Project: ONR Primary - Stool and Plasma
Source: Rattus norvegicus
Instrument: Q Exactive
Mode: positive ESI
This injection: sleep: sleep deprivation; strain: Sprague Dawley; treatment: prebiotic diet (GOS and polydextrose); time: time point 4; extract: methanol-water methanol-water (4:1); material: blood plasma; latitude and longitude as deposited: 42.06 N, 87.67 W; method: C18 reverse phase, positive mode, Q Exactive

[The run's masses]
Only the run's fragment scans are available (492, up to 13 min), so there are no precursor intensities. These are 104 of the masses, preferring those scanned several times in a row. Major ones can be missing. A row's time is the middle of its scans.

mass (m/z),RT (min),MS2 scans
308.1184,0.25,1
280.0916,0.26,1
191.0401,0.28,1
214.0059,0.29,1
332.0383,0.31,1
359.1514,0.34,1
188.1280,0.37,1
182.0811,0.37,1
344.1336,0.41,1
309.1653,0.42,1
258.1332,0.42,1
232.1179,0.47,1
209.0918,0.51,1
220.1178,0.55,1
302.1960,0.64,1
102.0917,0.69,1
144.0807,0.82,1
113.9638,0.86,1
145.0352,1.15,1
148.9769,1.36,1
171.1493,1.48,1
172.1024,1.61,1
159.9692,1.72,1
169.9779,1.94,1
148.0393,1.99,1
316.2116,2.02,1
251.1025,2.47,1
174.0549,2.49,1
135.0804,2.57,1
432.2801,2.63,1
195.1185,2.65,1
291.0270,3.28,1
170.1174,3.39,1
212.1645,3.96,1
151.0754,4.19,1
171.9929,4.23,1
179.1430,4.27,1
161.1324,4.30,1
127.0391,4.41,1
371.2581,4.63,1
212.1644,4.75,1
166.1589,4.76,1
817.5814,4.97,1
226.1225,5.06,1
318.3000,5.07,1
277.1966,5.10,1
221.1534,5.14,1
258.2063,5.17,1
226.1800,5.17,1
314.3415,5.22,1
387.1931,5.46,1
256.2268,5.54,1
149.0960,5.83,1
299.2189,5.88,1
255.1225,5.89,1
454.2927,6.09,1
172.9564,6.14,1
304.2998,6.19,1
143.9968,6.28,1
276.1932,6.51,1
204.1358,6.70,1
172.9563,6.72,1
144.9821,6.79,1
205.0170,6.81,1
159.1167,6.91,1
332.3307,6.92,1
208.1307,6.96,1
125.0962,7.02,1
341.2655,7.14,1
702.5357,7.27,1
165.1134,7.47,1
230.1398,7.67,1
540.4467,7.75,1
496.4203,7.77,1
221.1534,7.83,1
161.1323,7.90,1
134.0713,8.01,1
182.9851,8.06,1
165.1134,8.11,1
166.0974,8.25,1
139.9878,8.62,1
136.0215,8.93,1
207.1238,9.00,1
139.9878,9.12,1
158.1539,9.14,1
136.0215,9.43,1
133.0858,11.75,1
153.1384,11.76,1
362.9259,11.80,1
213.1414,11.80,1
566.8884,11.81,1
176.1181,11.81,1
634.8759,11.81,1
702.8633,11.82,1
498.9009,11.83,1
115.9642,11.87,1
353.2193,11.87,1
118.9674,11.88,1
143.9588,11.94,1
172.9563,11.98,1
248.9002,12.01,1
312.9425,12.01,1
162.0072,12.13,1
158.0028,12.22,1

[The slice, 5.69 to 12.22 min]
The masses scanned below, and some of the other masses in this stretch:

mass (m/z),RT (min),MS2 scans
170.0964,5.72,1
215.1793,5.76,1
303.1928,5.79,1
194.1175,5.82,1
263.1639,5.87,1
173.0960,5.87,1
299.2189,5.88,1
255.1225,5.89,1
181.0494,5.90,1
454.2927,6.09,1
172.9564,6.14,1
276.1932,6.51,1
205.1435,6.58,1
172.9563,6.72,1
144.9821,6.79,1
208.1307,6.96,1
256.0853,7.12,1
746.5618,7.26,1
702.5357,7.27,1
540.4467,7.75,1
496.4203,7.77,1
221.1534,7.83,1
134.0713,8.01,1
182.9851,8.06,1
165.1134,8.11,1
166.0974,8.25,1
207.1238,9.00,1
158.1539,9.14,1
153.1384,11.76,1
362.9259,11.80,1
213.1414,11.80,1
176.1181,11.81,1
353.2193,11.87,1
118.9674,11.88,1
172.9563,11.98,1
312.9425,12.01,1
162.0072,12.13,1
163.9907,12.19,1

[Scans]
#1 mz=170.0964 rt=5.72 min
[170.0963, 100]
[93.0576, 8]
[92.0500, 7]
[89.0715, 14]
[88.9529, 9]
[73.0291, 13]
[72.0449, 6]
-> Composition C12H12N+; not identified further.

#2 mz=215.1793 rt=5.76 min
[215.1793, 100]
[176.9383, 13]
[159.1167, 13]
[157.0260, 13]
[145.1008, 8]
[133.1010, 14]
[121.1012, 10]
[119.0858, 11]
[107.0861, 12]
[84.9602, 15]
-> Composition C16H23+; not identified further.
Peak formulas, by exact mass:
- 107.0861: C8H11+
- 119.0858: C9H11+ (loss of C7H12)
- 121.1012: C9H13+ (loss of C7H10)
- 133.1010: C10H13+ (loss of C6H10)
- 145.1008: C11H13+ (loss of C5H10)
- 159.1167: C12H15+ (loss of C4H8)
- 215.1793: precursor

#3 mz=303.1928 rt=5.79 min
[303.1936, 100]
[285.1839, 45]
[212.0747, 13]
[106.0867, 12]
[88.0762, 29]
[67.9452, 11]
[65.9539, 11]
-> Best ion formula, uncertain: C17H28NaO3+. This scan alone may not settle the call.

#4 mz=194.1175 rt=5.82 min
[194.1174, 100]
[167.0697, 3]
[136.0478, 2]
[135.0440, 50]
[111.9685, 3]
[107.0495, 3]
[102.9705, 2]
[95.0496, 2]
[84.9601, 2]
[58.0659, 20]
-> [M]+ of C11H16NO2; best candidate, uncertain: (4-carboxyphenyl)methyl-trimethylazanium, C[N+](C)(C)Cc1ccc(C(=O)O)cc1.
Candidates for C11H16NO2 [M]+, with the chance of each:
- (4-carboxyphenyl)methyl-trimethylazanium, C[N+](C)(C)Cc1ccc(C(=O)O)cc1 0.57
- (3-carboxyphenyl)methyl-trimethylazanium, C[N+](C)(C)Cc1cccc(C(=O)O)c1 0.06
- none of these 0.37
Peak formulas, by exact mass:
- 58.0659: C3H8N+
- 95.0496: C6H7O+ (loss of C5H9NO)
- 107.0495: C7H7O+ (loss of C4H9NO)
- 135.0440: C8H7O2+ (loss of C3H9N)
- 194.1174: precursor

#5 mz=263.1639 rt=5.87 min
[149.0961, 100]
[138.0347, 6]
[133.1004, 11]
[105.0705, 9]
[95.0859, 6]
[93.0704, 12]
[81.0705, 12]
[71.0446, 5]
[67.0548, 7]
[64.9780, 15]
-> Likely formula C16H22O3 ([M+H]+, ion C16H23O3+).
Peak formulas, by exact mass:
- 67.0548: C5H7+
- 81.0705: C6H9+
- 93.0704: C7H9+
- 95.0859: C7H11+
- 105.0705: C8H9+
- 149.0961: C10H13O+

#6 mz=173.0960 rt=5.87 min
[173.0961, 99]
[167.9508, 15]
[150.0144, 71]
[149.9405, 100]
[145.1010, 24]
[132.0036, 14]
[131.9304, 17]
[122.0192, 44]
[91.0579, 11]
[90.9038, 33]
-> Composition C12H13O+; not identified further. Some main peaks are unassigned, so the spectrum may be mixed.

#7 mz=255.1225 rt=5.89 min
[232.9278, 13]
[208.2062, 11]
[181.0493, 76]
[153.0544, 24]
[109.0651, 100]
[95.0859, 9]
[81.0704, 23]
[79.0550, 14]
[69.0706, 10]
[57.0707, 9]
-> Likely formula C13H18O5 ([M+H]+, ion C13H19O5+).
Peak formulas, by exact mass:
- 57.0707: C4H9+
- 69.0706: C5H9+
- 79.0550: C6H7+
- 81.0704: C6H9+
- 95.0859: C7H11+
- 109.0651: C7H9O+
- 153.0544: C8H9O3+
- 181.0493: C9H9O4+ (loss of C4H10O)

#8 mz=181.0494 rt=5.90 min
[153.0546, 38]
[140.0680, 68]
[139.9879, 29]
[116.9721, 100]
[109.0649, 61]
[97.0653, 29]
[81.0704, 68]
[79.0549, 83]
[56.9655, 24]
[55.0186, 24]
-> Composition C9H9O4+; not identified further.
Peak formulas, by exact mass:
- 55.0186: C3H3O+
- 79.0549: C6H7+
- 81.0704: C6H9+ (loss of C3O4)
- 97.0653: C6H9O+ (loss of C3O3)
- 109.0649: C7H9O+ (loss of C2O3)
- 153.0546: C8H9O3+ (loss of CO)

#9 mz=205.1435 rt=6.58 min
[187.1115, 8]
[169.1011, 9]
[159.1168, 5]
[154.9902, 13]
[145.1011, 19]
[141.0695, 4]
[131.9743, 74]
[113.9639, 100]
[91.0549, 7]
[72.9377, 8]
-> Reads as inorganic or metal-containing ion.

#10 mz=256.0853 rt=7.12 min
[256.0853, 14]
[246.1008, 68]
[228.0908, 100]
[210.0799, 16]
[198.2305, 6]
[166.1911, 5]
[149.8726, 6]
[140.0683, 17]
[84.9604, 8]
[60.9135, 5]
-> Losses from the precursor: CO to 228.0908, CH2O2 to 210.0799. No confident formula. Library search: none.

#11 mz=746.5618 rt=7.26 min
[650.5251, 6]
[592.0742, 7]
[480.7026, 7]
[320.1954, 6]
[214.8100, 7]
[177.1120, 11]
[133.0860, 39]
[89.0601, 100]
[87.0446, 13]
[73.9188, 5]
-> Likely formula C37H76O13 ([M+NH4]+, ion C37H80NO13+). Class: Organooxygen compounds.
Candidates for C37H76O13 [M+NH4]+, with the chance of each:
- CCCCCCCCCCCCCOCCOCCOCCOCCOCCOCCOCCOCCOCCOCCOCCOCCO 0.46
- CC(C)CCCCCCCCCCOCCOCCOCCOCCOCCOCCOCCOCCOCCOCCOCCOCCO 0.04
- none of these 0.50
Peak formulas, by exact mass:
- 87.0446: C4H7O2+
- 89.0601: C4H9O2+
- 133.0860: C6H13O3+
- 177.1120: C8H17O4+

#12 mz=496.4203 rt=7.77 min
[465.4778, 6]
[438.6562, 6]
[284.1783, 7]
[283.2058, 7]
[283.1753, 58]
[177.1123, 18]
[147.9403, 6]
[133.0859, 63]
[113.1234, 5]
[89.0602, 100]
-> Likely formula C26H54O7 ([M+NH4]+, ion C26H58NO7+).
Peak formulas, by exact mass:
- 283.1753: C12H27O7+

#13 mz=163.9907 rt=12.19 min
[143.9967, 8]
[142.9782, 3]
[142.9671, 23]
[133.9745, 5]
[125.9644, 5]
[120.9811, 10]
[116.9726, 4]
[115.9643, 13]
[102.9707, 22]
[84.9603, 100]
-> Reads as inorganic or metal-containing ion.

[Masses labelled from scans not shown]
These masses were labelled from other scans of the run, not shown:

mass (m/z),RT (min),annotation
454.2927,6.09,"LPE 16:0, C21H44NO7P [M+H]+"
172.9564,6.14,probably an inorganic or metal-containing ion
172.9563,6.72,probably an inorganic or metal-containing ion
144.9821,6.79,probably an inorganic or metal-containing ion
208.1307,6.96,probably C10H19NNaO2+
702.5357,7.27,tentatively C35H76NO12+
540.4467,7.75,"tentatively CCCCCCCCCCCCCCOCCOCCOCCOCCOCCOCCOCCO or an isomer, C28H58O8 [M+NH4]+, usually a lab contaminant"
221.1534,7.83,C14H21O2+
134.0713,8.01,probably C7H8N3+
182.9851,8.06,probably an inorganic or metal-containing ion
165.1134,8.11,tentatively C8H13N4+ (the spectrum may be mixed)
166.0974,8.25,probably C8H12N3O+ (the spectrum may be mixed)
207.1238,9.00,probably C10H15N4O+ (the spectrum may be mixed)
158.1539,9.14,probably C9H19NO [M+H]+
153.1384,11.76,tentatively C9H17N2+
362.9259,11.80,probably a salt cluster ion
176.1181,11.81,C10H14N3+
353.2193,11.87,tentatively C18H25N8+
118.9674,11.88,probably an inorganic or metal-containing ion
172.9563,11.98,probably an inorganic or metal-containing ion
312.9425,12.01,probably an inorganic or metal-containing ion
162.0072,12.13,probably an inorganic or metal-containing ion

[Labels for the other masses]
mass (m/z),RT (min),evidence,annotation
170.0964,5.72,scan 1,probably C12H12N+
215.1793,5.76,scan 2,C16H23+
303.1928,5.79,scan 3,tentatively C17H28NaO3+
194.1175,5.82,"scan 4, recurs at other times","tentatively (4-carboxyphenyl)methyl-trimethylazanium, C11H16NO2 [M]+, usually a lab contaminant (perhaps background, or a peak's tail)"
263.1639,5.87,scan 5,probably C16H22O3 [M+H]+
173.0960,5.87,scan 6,probably C12H13O+ (the spectrum may be mixed)
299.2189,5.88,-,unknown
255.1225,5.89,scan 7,probably C13H18O5 [M+H]+
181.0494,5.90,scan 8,C9H9O4+
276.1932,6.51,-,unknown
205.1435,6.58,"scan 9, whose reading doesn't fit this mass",unknown
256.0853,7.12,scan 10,unknown
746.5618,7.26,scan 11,probably C37H76O13 [M+NH4]+
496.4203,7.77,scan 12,probably C26H54O7 [M+NH4]+
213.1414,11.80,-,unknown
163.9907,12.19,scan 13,probably an inorganic or metal-containing ion